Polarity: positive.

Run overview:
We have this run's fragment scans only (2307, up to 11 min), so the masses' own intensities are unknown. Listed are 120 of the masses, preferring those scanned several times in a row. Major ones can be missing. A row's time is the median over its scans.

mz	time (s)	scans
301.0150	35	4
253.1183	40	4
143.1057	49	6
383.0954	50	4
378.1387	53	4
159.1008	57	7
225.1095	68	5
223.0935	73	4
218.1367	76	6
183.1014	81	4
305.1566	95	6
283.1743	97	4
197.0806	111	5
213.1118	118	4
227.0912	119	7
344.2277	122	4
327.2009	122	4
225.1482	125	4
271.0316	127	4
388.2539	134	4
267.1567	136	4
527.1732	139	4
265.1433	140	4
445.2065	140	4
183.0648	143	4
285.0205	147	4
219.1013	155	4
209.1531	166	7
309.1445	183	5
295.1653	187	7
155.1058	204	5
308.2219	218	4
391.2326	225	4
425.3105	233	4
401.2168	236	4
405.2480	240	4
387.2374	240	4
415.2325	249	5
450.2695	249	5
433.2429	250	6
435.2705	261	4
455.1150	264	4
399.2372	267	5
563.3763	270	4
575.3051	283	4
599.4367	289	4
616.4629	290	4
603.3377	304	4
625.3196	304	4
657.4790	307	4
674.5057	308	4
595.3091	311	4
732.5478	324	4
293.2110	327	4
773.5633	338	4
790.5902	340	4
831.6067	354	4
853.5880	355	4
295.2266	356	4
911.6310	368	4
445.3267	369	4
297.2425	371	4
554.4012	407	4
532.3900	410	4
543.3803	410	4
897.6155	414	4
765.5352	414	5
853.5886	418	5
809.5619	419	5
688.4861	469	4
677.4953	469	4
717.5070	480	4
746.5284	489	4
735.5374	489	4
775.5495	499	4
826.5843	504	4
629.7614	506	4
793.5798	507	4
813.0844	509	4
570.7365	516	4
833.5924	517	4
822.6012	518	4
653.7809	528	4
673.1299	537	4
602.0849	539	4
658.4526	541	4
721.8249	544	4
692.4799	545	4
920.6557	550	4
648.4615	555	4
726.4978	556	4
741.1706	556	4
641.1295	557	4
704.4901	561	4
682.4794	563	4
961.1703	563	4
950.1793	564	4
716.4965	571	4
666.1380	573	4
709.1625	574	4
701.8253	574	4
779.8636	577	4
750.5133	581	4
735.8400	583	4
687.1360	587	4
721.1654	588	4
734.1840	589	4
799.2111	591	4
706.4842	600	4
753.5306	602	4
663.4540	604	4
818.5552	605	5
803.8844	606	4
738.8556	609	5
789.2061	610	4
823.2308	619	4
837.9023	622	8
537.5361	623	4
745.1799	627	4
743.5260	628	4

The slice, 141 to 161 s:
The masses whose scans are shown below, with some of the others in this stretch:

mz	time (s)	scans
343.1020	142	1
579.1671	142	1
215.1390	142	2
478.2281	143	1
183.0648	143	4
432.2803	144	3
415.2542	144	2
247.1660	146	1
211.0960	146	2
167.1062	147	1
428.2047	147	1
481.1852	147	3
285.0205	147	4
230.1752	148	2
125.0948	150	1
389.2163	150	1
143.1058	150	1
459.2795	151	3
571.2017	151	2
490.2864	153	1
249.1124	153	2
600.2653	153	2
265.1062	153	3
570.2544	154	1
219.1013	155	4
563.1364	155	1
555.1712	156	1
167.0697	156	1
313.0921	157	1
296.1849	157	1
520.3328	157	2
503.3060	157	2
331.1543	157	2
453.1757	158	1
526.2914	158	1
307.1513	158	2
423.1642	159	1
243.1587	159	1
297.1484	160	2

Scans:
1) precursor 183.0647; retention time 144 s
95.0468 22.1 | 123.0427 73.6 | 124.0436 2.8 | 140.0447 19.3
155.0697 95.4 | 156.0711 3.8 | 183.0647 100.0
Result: C9H10O4, seen as [M+H]+. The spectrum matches Syringaldehyde, c1(OC)cc(C=O)cc(OC)c1O (MSI level 2). Belongs to Benzenoids > Phenols.
Assigned peaks:
183.0647: C9H11O4+ precursor
155.0697: C8H11O3+

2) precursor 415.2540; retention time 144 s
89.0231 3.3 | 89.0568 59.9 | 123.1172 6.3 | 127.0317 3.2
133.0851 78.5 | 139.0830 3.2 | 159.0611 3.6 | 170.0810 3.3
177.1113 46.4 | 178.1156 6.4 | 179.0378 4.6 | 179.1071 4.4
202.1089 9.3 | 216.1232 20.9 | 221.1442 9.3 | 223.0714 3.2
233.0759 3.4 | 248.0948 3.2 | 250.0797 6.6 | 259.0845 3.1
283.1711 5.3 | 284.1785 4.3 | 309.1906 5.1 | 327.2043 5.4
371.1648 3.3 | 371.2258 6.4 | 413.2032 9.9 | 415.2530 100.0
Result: Likely Nonaethylene glycol, OCCOCCOCCOCCOCCOCCOCCOCCOCCO (C18H38O10, [M+H]+). This scan alone may not settle the call.
Possible structures for C18H38O10 [M+H]+ (probability):
Nonaethylene glycol, OCCOCCOCCOCCOCCOCCOCCOCCOCCO 77%
OCCOCCOCCOCC(COCCO)COCCOCCOCCO 4%
OCCOCCOCCOCCOCCOCC(O)CCC(CO)(CO)CO 3%
something else 16%
Assigned peaks:
415.2530: C18H39O10+ precursor
371.2258: C16H35O9+
309.1906: C14H29O7+ (*CCOCCOCCOCCOCCOCCOCCO)
179.1071: C11H15O2+
177.1113: C8H17O4+ (*CCOCCOCCOCCO)
133.0851: C6H13O3+ (*CCOCCOCCO)
123.1172: C9H15+
89.0231: C3H5O3+

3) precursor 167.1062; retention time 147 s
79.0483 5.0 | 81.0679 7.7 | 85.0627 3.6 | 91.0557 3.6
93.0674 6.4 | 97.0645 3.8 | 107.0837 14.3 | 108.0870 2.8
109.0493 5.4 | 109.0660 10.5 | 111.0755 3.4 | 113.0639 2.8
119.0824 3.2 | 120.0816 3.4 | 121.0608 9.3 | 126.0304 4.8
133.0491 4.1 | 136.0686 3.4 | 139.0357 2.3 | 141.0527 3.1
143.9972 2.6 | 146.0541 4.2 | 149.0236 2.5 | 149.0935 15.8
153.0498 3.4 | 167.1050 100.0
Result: Small ions: 97.0645 C6H9O+. Formula: undetermined. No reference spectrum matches.

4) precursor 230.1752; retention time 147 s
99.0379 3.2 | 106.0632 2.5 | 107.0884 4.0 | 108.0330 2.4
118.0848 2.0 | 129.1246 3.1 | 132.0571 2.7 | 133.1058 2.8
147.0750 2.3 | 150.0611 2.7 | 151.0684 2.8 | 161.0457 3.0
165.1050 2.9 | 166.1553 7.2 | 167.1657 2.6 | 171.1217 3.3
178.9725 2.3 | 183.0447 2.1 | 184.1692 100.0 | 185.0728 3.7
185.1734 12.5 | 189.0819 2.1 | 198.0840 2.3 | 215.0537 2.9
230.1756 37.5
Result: Likely formula C12H23NO3 ([M+H]+, ion C12H24NO3+). Class: Carboxylic acids and derivatives. This scan alone may not settle the call.
Assigned peaks:
230.1756: C12H24NO3+ precursor
184.1692: C11H22NO+

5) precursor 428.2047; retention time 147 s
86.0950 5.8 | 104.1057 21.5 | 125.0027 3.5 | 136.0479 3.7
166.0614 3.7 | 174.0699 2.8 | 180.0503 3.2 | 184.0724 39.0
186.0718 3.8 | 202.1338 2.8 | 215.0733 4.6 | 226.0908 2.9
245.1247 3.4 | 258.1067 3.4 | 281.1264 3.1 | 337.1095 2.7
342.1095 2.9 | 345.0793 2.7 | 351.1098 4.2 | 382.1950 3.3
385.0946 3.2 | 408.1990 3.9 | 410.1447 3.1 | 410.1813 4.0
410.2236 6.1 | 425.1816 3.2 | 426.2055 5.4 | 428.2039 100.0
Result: A weak lead: LPC 9:1;O2, C17H34NO9P, [M+H]+.

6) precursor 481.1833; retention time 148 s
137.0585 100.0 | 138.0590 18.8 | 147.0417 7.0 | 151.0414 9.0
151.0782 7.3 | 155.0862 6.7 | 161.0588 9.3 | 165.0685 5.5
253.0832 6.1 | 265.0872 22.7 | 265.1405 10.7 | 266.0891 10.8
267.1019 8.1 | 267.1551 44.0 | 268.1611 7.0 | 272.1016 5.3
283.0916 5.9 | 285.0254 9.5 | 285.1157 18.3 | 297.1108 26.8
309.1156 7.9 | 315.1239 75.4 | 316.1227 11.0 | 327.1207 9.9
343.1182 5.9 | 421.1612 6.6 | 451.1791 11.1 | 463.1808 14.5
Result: Tentative composition C27H29O8+. This scan alone may not settle the call.

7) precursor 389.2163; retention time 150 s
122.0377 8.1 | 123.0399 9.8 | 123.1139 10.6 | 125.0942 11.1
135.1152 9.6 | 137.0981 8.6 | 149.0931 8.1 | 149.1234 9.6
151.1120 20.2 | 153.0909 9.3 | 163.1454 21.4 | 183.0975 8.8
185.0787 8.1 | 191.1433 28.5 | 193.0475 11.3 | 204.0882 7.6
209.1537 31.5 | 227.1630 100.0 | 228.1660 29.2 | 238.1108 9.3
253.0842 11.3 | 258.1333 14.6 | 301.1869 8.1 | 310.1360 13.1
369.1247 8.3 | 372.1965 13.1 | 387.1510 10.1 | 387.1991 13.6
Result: Likely formula C19H32O8 ([M+H]+, ion C19H33O8+).
Possible structures for C19H32O8 [M+H]+ (probability):
9,13-Dihydroxy-4-megastigmen-3-one 9-glucoside, CC(CCC1C(CO)=CC(=O)CC1(C)C)OC1OC(CO)C(O)C(O)C1O 19%
CC(O)CCC1C(COC2OC(CO)C(O)C(O)C2O)=CC(=O)CC1(C)C 9%
icariside B5, CC1=CC(=O)CC(C)(C)C1(O)CCC(C)OC1OC(CO)C(O)C(O)C1O 7%
something else 65%
Assigned peaks:
227.1630: C13H23O3+
209.1537: C13H21O2+
191.1433: C13H19O+
153.0909: C9H13O2+
151.1120: C10H15O+

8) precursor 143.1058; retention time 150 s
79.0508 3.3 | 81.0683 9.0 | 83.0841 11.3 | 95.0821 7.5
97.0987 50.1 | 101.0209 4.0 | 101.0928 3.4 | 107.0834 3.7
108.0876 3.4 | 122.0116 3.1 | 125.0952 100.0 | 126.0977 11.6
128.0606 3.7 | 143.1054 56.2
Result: Neutral losses: H2O to 125.0952, C2H4O2 to 83.0841. Formula: undetermined. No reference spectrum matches.

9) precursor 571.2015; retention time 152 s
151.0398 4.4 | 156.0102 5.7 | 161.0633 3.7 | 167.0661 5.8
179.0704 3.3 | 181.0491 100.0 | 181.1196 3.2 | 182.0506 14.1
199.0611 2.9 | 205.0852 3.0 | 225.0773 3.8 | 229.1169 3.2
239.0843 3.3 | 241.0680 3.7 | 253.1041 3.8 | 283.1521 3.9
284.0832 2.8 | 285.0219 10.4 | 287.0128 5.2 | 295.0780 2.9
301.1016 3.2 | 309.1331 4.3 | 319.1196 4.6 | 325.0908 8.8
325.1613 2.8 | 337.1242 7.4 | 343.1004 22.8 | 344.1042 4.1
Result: Likely formula C26H34O14 ([M+H]+, ion C26H35O14+). Class: Tannins.
Assigned peaks:
343.1004: C15H19O9+
325.0908: C15H17O8+
309.1331: C16H21O6+
181.0491: C9H9O4+

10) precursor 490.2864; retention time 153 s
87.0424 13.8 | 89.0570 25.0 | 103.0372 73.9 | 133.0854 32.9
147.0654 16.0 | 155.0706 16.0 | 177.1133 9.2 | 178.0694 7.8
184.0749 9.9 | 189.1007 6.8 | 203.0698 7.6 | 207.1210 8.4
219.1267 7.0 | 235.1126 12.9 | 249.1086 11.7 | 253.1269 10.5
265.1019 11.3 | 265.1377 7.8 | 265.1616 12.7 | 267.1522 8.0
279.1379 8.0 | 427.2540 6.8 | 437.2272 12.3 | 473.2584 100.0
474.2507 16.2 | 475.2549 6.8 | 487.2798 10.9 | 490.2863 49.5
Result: Tentatively Laninamivir octanoate, CCCCCCCC(=O)OCC(O)C(OC)C1OC(C(=O)O)=CC(NC(=N)N)C1NC(C)=O (C21H36N4O8, [M+NH4]+). This scan alone may not settle the call.
Possible structures for C21H36N4O8 [M+NH4]+ (probability):
Laninamivir octanoate, CCCCCCCC(=O)OCC(O)C(OC)C1OC(C(=O)O)=CC(NC(=N)N)C1NC(C)=O 54%
something else 46%
Assigned peaks:
490.2863: C21H40N5O8+ precursor
473.2584: C21H37N4O8+
427.2540: C20H35N4O6+
265.1019: C9H17N2O7+
253.1269: C10H21O7+
249.1086: C9H17N2O6+
203.0698: C12H11O3+
184.0749: C12H10NO+
177.1133: C9H13N4+
155.0706: C8H11O3+
133.0854: C6H13O3+

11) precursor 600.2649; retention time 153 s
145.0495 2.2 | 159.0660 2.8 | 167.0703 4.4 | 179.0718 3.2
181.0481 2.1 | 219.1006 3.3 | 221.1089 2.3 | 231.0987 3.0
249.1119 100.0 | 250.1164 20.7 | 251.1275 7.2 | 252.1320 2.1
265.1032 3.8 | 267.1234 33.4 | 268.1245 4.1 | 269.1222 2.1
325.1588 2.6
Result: Tentatively Lyoniresinol 9'-glucoside, COc1cc(C2c3c(cc(OC)c(O)c3OC)CC(CO)C2COC2OC(CO)C(O)C(O)C2O)cc(OC)c1O or a related isomer (C28H38O13, [M+NH4]+). Class: Lignan glycosides.
Assigned peaks:
267.1234: C14H19O5+
251.1275: C14H19O4+
249.1119: C14H17O4+
167.0703: C9H11O3+

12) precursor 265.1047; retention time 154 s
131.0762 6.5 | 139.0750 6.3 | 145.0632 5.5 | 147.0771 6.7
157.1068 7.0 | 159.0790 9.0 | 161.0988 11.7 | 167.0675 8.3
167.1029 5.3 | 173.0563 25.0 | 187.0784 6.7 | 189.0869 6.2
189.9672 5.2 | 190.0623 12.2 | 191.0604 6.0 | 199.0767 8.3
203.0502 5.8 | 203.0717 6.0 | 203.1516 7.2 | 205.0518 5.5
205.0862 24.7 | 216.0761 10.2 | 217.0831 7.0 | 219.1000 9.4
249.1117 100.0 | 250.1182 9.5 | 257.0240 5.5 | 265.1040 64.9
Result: Tentative composition C12H18NaO5+. This scan alone may not settle the call.

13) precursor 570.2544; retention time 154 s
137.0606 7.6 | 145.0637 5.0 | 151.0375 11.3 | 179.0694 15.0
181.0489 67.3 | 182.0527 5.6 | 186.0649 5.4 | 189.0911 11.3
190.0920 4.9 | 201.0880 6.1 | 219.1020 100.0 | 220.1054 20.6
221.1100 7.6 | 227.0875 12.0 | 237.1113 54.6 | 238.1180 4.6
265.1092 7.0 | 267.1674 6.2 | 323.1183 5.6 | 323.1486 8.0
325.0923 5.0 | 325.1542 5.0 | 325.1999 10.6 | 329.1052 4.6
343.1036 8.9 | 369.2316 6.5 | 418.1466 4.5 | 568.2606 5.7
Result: Likely formula C27H36O12 ([M+NH4]+, ion C27H40NO12+).
Assigned peaks:
325.1999: C18H29O5+
325.0923: C15H17O8+
323.1486: C17H23O6+
237.1113: C13H17O4+
219.1020: C13H15O3+
189.0911: C12H13O2+
181.0489: C9H9O4+
179.0694: C10H11O3+
145.0637: C10H9O+

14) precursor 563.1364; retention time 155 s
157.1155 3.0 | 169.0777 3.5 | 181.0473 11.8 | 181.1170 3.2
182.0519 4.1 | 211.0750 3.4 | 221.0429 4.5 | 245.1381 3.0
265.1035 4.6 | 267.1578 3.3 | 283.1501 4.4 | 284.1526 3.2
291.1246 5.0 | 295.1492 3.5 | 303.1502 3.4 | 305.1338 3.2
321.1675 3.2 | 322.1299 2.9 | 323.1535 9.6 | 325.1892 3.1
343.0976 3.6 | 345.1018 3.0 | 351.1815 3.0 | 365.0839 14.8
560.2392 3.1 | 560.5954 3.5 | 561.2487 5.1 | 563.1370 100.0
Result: Tentative composition C24H28NaO14+. This scan alone may not settle the call.

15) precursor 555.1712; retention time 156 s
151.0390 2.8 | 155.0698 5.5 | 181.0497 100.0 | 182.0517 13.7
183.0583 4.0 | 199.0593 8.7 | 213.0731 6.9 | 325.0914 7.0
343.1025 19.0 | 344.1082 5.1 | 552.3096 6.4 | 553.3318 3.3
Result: Likely formula C25H30O14 ([M+H]+, ion C25H31O14+). Class: Tannins.
Assigned peaks:
343.1025: C15H19O9+
325.0914: C15H17O8+
199.0593: C9H11O5+
181.0497: C9H9O4+
155.0698: C8H11O3+

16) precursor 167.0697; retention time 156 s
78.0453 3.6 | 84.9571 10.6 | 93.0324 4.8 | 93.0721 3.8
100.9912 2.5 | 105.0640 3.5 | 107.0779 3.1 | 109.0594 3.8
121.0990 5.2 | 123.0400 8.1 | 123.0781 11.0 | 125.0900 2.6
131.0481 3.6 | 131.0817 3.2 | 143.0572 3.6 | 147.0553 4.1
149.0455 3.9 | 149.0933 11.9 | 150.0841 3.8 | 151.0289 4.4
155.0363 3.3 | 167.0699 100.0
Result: Tentative composition C9H11O3+. This scan alone may not settle the call.

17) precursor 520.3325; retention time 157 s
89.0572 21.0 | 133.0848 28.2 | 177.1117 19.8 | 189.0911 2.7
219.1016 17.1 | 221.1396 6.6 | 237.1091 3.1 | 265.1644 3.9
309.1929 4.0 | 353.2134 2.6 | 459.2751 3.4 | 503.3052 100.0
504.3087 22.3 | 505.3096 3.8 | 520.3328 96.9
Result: Likely undecaethylene glycol, OCCOCCOCCOCCOCCOCCOCCOCCOCCOCCOCCO (C22H46O12, [M+NH4]+). This scan alone may not settle the call.
Possible structures for C22H46O12 [M+NH4]+ (probability):
undecaethylene glycol, OCCOCCOCCOCCOCCOCCOCCOCCOCCOCCOCCO 85%
something else 15%
Assigned peaks:
520.3328: C22H50NO12+ precursor
503.3052: C22H47O12+
219.1016: C13H15O3+
177.1117: C8H17O4+ (*CCOCCOCCOCCO)
133.0848: C6H13O3+ (*CCOCCOCCO)

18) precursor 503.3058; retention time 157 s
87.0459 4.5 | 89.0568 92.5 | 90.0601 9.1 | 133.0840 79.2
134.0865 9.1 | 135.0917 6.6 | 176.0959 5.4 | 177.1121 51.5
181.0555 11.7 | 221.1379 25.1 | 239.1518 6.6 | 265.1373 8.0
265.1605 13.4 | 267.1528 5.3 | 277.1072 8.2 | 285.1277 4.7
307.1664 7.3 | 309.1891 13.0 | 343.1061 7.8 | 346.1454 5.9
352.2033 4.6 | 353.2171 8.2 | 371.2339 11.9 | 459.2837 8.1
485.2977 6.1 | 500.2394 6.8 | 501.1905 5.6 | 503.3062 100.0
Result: Elutes with scan 17, and the two masses fit one molecule, C22H46O12, as [M+NH4]+ there and [M+H]+ here. The ion is then C22H47O12+.

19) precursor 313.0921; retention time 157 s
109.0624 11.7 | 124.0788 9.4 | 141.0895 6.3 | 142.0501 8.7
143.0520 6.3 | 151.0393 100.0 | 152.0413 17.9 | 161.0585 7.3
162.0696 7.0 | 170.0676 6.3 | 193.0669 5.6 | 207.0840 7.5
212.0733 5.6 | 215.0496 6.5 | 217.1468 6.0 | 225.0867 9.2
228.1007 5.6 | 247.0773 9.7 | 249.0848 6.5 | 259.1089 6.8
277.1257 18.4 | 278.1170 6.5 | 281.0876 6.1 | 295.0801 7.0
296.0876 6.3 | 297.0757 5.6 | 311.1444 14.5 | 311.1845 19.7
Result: Tentative composition C14H17O8+.
Assigned peaks:
295.0801: C14H15O7+
161.0585: C10H9O2+
151.0393: C8H7O3+

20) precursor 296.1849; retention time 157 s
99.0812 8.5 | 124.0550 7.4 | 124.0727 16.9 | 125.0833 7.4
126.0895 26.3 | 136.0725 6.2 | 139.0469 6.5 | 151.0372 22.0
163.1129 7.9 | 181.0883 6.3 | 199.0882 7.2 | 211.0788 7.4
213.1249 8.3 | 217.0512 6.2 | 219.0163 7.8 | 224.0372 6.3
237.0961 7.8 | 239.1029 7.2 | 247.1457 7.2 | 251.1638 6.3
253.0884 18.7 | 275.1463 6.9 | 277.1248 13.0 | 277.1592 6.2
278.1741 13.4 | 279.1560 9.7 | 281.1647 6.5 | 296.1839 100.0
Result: Tentative composition C16H26NO4+. This scan alone may not settle the call.

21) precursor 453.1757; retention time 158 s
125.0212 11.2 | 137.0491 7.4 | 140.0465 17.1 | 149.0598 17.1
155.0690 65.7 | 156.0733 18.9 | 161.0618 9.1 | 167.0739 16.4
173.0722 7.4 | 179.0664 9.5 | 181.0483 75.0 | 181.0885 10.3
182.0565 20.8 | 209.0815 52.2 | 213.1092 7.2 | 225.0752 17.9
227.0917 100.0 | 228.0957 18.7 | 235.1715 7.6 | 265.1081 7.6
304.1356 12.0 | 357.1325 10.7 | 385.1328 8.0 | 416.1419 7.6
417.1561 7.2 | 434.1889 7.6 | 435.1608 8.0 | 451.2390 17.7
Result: Tentative composition C22H29O10+.
Assigned peaks:
357.1325: C20H21O6+
227.0917: C11H15O5+
225.0752: C11H13O5+
182.0565: C9H10O4+•
181.0483: C9H9O4+
155.0690: C8H11O3+
149.0598: C9H9O2+
140.0465: C7H8O3+•

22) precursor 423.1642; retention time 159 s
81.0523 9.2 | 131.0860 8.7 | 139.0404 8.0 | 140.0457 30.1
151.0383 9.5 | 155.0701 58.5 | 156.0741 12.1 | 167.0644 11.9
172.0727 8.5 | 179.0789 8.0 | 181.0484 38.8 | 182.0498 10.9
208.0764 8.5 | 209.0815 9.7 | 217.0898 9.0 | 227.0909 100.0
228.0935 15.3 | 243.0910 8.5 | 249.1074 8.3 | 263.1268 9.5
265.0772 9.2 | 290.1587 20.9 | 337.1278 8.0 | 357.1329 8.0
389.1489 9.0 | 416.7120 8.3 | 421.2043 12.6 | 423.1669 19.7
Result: Tentative composition C21H27O9+.
Assigned peaks:
423.1669: C21H27O9+ precursor
357.1329: C20H21O6+
337.1278: C17H21O7+
263.1268: C15H19O4+
227.0909: C11H15O5+
181.0484: C9H9O4+
155.0701: C8H11O3+
151.0383: C8H7O3+
140.0457: C7H8O3+•
131.0860: C10H11+

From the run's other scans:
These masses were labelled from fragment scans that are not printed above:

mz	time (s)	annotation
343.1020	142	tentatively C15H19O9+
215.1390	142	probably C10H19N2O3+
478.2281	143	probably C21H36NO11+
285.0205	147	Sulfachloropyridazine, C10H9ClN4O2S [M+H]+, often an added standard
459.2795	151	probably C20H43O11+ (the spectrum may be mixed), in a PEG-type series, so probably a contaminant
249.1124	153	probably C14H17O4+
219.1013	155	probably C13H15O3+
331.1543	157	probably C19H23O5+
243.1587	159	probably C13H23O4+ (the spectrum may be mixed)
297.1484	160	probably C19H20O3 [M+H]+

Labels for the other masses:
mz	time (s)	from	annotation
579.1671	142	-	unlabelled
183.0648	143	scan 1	putatively Syringaldehyde, C9H10O4 [M+H]+
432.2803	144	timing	probably [M+NH4]+ of the molecule that gives 415.2542 (likely Nonaethylene glycol), usually a lab contaminant
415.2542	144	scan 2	likely Nonaethylene glycol, C18H38O10 [M+H]+, usually a lab contaminant
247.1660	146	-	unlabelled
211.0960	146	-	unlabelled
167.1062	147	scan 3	unlabelled
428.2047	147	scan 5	tentatively LPC 9:1;O2, C17H34NO9P [M+H]+
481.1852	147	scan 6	tentatively C27H29O8+
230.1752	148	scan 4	probably C12H23NO3 [M+H]+
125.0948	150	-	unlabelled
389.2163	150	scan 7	probably C19H32O8 [M+H]+
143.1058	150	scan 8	unlabelled
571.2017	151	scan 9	probably C26H34O14 [M+H]+
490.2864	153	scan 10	tentatively Laninamivir octanoate, C21H36N4O8 [M+NH4]+
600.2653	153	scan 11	tentatively Lyoniresinol 9'-glucoside or an isomer, C28H38O13 [M+NH4]+
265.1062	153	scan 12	tentatively C12H18NaO5+
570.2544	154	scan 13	probably C27H36O12 [M+NH4]+
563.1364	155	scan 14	tentatively C24H28NaO14+
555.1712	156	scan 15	probably C25H30O14 [M+H]+
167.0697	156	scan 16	tentatively C9H11O3+
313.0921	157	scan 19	tentatively C14H17O8+
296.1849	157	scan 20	tentatively C16H26NO4+
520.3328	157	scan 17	likely undecaethylene glycol, C22H46O12 [M+NH4]+, usually a lab contaminant
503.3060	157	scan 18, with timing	probably [M+H]+ of the molecule that gives 520.3328 (likely undecaethylene glycol), usually a lab contaminant
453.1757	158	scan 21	tentatively C22H29O10+
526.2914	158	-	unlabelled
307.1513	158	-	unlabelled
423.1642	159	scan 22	tentatively C21H27O9+

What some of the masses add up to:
- At 144 s, 2 masses probably come from one molecule, likely Nonaethylene glycol (C18H38O10), usually a lab contaminant: 415.2542 [M+H]+ and 432.2803 [M+NH4]+.
- At 157 s, 2 masses probably come from one molecule, likely undecaethylene glycol (C22H46O12), usually a lab contaminant: 520.3328 [M+NH4]+ and 503.3060 [M+H]+.